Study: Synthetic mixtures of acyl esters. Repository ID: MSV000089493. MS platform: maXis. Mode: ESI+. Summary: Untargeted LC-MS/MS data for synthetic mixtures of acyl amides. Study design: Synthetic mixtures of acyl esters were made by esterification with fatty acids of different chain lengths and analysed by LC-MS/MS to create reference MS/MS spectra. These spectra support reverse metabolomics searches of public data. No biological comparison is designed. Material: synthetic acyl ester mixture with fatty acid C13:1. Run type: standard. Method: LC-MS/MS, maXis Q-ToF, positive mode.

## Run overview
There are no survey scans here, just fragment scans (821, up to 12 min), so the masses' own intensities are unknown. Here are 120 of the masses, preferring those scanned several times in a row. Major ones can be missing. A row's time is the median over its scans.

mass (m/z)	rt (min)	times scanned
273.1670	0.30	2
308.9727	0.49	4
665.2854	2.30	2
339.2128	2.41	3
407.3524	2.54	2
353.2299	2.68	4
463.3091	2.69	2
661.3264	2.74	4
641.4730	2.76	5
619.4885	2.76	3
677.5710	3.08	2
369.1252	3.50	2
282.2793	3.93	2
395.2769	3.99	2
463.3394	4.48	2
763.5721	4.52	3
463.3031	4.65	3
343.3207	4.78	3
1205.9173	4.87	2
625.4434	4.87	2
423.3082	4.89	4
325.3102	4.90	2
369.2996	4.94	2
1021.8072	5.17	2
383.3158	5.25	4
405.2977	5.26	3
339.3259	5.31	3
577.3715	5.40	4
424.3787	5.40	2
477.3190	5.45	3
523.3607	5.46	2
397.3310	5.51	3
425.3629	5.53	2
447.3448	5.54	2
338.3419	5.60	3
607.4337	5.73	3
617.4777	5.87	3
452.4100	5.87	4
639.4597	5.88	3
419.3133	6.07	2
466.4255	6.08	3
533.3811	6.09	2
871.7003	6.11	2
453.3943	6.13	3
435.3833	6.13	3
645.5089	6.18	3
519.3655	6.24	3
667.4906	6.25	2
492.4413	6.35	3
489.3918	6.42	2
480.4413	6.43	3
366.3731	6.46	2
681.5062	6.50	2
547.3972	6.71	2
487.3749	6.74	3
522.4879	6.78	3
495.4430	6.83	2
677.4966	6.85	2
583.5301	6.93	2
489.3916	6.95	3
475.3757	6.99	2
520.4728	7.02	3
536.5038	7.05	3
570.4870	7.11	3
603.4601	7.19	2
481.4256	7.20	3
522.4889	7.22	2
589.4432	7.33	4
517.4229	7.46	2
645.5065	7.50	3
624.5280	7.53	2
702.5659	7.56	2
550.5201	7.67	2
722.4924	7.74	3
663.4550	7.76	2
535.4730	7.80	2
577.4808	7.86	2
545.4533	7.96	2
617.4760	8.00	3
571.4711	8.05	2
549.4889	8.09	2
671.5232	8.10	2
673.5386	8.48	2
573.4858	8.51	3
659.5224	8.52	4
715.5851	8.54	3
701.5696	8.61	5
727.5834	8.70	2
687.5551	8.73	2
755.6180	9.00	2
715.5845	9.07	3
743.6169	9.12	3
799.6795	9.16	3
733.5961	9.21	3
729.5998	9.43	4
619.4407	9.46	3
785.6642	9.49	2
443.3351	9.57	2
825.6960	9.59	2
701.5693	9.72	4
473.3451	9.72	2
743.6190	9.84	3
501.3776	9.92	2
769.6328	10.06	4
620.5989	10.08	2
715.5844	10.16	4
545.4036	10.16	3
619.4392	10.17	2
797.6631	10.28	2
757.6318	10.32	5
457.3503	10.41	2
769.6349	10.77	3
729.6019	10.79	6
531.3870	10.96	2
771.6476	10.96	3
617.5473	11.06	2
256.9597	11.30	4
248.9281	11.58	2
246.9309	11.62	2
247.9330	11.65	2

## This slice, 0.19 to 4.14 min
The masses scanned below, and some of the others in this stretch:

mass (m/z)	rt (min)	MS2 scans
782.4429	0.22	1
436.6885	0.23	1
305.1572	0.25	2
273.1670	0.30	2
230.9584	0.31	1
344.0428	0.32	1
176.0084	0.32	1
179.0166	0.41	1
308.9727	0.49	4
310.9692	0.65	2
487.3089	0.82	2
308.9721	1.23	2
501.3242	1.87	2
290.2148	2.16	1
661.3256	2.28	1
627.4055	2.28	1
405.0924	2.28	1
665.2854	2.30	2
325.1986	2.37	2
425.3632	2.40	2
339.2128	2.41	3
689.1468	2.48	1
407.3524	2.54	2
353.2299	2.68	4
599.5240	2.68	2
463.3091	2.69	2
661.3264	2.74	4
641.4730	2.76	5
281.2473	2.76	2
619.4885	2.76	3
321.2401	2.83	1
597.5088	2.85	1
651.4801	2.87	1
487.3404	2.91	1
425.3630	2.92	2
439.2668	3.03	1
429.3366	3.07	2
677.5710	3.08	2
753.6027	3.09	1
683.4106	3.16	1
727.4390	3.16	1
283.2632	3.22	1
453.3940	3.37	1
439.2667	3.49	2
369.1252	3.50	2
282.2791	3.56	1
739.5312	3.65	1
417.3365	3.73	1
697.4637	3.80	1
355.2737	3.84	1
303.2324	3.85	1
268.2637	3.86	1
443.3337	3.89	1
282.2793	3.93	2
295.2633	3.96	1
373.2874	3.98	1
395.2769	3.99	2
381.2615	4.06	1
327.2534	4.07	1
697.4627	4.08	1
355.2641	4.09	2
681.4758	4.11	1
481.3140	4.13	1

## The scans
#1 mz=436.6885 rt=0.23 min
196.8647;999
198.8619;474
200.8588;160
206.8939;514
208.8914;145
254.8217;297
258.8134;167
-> Reads as inorganic or metal-containing ion. (p = 0.65)

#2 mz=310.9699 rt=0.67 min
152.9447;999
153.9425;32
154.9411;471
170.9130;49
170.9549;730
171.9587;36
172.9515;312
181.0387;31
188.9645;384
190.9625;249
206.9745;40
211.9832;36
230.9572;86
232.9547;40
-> Reads as inorganic or metal-containing ion. (p = 0.80)

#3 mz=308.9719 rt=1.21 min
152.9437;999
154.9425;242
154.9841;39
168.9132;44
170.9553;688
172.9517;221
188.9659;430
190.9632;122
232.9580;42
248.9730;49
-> Reads as inorganic or metal-containing ion. (p = 0.80)

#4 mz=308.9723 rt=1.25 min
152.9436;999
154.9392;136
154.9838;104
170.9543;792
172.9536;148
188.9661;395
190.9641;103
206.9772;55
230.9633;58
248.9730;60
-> Reads as inorganic or metal-containing ion. (p = 0.80)

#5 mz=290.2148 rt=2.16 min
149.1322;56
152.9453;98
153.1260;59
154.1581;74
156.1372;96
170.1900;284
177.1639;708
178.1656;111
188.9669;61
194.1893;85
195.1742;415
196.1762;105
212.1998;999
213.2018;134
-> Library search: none. Ranked ion formulas (unconfirmed): C15H32NO2S+, score 0.49. Small ions: 170.1900 C11H24N+, 154.1581 C10H20N+.

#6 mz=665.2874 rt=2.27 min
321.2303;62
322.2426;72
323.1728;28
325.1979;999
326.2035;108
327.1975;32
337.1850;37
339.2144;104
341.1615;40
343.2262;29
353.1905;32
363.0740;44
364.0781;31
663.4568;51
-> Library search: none. No formula scored well.

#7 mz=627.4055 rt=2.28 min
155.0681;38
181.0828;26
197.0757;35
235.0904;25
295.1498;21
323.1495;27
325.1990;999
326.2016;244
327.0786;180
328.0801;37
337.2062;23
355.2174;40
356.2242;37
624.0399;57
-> Tentative composition C32H60NaO10+.

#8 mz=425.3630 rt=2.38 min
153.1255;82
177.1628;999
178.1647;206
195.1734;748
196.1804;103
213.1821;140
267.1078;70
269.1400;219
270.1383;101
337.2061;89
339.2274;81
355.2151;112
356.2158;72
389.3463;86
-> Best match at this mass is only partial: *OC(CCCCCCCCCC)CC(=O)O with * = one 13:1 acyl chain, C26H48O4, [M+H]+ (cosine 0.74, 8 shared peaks). Ranked ion formulas (unconfirmed): C26H49O4+, score 0.13.

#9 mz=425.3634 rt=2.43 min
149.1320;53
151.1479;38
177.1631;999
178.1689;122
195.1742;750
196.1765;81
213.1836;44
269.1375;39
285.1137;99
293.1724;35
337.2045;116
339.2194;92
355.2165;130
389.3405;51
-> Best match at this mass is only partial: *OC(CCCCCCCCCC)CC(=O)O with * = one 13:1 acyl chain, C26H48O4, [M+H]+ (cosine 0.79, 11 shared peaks). Ranked ion formulas (unconfirmed): C26H49O4+, score 0.54. The first would be C26H48O4 as [M+H]+. Small ions: 149.1320 C11H17+.

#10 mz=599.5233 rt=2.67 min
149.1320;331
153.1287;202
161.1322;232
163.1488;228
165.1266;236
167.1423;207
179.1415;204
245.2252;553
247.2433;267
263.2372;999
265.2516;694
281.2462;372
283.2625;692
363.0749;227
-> Tentative composition C36H71O6+. (p = 0.59).
Structure candidates for C36H70O6 [M+H]+, most likely first: 12-hydroxy-2-(12-hydroxyoctadecanoyloxy)octadecanoic acid, CCCCCCC(O)CCCCCCCCCCC(=O)OC(CCCCCCCCCC(O)CCCCCC)C(=O)O (0.04) | CCCCCCC(O)CCCCCCCCCCC(=O)OC(CCCCCC)CCC(O)CCCCCCCC(=O)O (in silico) (0.03) | CCCCCCC(CCCCCCCCCCC(=O)O)OC(=O)CCCCCCCCCCC(O)CCCCCCO (in silico) (0.03) | not listed (0.90)

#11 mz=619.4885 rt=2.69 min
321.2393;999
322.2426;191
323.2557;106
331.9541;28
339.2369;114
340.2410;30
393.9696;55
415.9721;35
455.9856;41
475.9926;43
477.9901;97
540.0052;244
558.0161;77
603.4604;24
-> Ion formula C36H68NaO6+; adduct and structure open. (p = 0.90)

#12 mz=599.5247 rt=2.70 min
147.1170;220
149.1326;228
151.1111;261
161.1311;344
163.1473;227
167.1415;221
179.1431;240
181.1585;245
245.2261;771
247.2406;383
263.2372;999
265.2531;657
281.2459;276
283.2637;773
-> Tentative composition C36H71O6+. (p = 0.59).
Structure candidates for C36H70O6 [M+H]+, most likely first: 12-hydroxy-2-(12-hydroxyoctadecanoyloxy)octadecanoic acid, CCCCCCC(O)CCCCCCCCCCC(=O)OC(CCCCCCCCCC(O)CCCCCC)C(=O)O (0.04) | CCCCCCC(O)CCCCCCCCCCC(=O)OC(CCCCCC)CCC(O)CCCCCCCC(=O)O (in silico) (0.03) | CCCCCCC(CCCCCCCCCCC(=O)O)OC(=O)CCCCCCCCCCC(O)CCCCCCO (in silico) (0.03) | not listed (0.90)

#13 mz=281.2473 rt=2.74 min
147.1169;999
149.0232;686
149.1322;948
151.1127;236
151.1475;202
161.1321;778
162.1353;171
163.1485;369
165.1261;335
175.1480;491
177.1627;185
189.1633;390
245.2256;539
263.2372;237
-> C18H33O2+; most likely C18H32O2 as [M+H]+. No structure assigned. (p = 0.91)

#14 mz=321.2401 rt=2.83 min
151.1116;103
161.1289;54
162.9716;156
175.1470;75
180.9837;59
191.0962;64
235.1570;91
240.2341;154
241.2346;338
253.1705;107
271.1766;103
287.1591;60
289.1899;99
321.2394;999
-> Tentative composition C18H34NaO3+. A better scan would help confirm this.

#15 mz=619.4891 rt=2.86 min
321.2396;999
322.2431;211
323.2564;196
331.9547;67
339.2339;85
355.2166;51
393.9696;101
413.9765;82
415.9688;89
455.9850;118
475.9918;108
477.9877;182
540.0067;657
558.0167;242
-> Ion formula C36H68NaO6+; adduct and structure open. Much of the strong signal is not assigned to this ion.

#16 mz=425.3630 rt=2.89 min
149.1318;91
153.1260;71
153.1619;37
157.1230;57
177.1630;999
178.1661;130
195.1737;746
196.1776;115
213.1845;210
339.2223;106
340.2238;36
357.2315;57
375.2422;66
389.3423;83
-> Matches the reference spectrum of *OC(CCCCCCCCCC)CC(=O)O with * = one 13:1 acyl chain: C26H48O4, ion [M+H]+.

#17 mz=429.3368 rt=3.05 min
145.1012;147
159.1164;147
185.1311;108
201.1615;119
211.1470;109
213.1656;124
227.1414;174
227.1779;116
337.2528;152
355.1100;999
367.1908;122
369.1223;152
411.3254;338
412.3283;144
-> Ion formula C28H45O3+; adduct and structure open. Much of the strong signal is not assigned to this ion.

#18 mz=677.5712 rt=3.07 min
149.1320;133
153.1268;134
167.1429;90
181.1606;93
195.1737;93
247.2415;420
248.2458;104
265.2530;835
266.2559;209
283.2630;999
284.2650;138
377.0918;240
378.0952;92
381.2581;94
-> Ion formula C42H77O6+; adduct and structure open. A better scan would help confirm this. (p = 0.95)

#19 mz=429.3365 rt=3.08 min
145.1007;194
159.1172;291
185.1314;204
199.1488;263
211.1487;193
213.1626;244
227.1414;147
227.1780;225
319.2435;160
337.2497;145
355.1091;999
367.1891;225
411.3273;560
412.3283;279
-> Ion formula C28H45O3+; adduct and structure open. A better scan would help confirm this.

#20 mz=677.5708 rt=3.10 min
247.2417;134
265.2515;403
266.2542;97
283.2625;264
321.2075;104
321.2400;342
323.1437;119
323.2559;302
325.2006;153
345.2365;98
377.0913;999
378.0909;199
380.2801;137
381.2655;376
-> Ion formula C42H77O6+; adduct and structure open. A better scan would help confirm this.

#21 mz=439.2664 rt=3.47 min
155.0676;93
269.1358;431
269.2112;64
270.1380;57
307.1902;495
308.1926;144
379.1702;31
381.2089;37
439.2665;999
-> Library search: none. No formula scored well.

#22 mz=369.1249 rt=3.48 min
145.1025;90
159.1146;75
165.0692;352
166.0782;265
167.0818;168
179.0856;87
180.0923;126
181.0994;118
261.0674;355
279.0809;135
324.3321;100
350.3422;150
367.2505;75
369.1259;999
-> [M+H]+ of C21H21O4P; a weak lead is (3-methylphenyl) bis(4-methylphenyl) phosphate, Cc1ccc(OP(=O)(Oc2ccc(C)cc2)Oc2cccc(C)c2)cc1 or something close to it.

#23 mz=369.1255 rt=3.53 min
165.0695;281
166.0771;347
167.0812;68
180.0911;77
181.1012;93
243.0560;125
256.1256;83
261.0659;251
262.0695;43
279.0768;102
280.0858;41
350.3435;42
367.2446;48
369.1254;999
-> C21H22O4P+; most likely C21H21O4P as [M+H]+. No structure assigned. (p = 0.97). Class: Organic phosphoric acids and derivatives.
Structure candidates for C21H21O4P [M+H]+, most likely first: Tri-o-tolyl phosphate, Cc1ccccc1OP(=O)(Oc1ccccc1C)Oc1ccccc1C (0.21) | Tris(4-methylphenyl) phosphate, Cc1ccc(OP(=O)(Oc2ccc(C)cc2)Oc2ccc(C)cc2)cc1 (0.15) | Tri-m-Tolyl Phosphate, Cc1cccc(OP(=O)(Oc2cccc(C)c2)Oc2cccc(C)c2)c1 (0.11) | Cc1ccc(OP(=O)(Oc2cccc(C)c2)Oc2cccc(C)c2)cc1 (0.03) | not listed (0.50)

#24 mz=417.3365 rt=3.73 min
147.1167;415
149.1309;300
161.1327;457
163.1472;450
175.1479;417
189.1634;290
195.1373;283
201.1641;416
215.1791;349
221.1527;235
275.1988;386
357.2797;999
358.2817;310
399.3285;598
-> Ion formula C27H45O3+; adduct and structure open. (p = 1.00). Class: Steroids and steroid derivatives.
Structure candidates for C27H46O4 [M+H-H2O]+, most likely first: CC(C)OC(=O)CCC(C)C1CCC2C3CC(O)C4CC(O)CCC4(C)C3CCC12C (in silico) (0.12) | CC(C)OC(=O)CCC(C)C1CCC2C3C(O)CC4CC(O)CCC4(C)C3CCC12C (0.12) | CC(C)OC1CC2CC(O)CCC2(C)C2CCC3(C)C(C(C)CCC(=O)O)CCC3C12 (0.06) | not listed (0.70)

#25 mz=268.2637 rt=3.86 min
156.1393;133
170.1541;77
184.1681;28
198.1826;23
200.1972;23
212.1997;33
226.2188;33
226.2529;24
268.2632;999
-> Tentative composition C17H34NO+. A better scan would help confirm this.

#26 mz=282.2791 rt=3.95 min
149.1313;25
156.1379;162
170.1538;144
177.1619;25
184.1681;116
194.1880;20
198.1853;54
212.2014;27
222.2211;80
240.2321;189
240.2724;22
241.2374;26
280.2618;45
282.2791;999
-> C18H36NO+; most likely C18H35NO as [M+H]+. No structure assigned. (p = 0.91) Class: Fatty Acyls.

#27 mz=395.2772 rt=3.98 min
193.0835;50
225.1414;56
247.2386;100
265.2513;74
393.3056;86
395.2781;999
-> C21H40NaO5+; most likely C21H40O5 as [M+Na]+. No structure assigned. (p = 0.70)

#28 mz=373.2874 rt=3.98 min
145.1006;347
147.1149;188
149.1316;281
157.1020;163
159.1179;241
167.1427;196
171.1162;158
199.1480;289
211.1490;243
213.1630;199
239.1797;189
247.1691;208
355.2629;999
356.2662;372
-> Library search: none. No formula scored well. Small ions: 171.1162 C13H15+, 167.1427 C11H19O+, 149.1316 C11H17+, 145.1006 C11H13+.

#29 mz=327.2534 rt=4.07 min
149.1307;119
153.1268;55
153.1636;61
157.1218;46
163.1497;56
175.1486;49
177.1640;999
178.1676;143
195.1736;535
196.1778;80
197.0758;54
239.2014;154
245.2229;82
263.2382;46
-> C19H34O4, seen as [M+H]+: *OC(CCC)CC(=O)O with * = one 13:1 acyl chain. Double-bond position and branching are not determined.

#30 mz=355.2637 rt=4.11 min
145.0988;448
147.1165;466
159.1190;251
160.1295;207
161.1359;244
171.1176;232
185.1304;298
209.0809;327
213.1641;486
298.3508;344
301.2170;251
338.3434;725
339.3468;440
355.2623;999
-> Tentative composition C24H35O2+.

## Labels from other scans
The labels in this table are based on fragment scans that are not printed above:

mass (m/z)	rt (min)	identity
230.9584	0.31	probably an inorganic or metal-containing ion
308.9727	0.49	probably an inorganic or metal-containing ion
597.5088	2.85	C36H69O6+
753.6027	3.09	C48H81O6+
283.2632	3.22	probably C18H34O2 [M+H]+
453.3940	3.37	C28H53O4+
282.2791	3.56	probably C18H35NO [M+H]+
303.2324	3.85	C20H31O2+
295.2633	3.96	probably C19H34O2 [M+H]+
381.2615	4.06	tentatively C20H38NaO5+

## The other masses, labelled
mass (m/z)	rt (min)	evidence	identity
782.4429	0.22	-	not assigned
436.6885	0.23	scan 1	probably an inorganic or metal-containing ion
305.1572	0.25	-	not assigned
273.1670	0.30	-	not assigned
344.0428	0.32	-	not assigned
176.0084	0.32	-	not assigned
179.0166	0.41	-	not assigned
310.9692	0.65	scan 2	probably an inorganic or metal-containing ion
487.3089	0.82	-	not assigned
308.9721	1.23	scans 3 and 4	probably an inorganic or metal-containing ion
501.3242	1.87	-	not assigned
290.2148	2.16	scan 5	not assigned
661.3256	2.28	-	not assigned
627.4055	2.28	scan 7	tentatively C32H60NaO10+
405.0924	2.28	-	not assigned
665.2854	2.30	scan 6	not assigned
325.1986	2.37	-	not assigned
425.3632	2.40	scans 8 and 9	not assigned
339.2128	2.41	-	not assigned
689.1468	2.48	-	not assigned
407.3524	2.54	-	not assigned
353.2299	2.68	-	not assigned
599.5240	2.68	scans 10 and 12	tentatively C36H71O6+
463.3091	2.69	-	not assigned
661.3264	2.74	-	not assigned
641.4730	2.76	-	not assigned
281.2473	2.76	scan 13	probably C18H32O2 [M+H]+
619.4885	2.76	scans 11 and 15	C36H68NaO6+
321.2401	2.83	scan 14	tentatively C18H34NaO3+
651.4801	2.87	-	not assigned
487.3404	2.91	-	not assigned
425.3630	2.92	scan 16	probably C26H48O4 [M+H]+
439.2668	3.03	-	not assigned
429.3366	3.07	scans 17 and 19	probably C28H45O3+ (the spectrum may be mixed)
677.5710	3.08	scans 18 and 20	probably C42H77O6+
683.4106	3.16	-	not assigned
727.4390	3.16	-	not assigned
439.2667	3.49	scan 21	not assigned
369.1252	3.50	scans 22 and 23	tentatively (3-methylphenyl) bis(4-methylphenyl) phosphate or an isomer, C21H21O4P [M+H]+, usually a lab contaminant
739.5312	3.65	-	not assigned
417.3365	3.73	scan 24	C27H45O3+
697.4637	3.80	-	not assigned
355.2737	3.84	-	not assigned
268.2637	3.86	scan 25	tentatively C17H34NO+
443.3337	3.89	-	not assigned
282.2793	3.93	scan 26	probably C18H35NO [M+H]+
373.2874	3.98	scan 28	not assigned
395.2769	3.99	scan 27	probably C21H40O5 [M+Na]+
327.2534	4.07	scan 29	probably C19H34O4 [M+H]+
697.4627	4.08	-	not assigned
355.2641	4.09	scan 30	tentatively C24H35O2+
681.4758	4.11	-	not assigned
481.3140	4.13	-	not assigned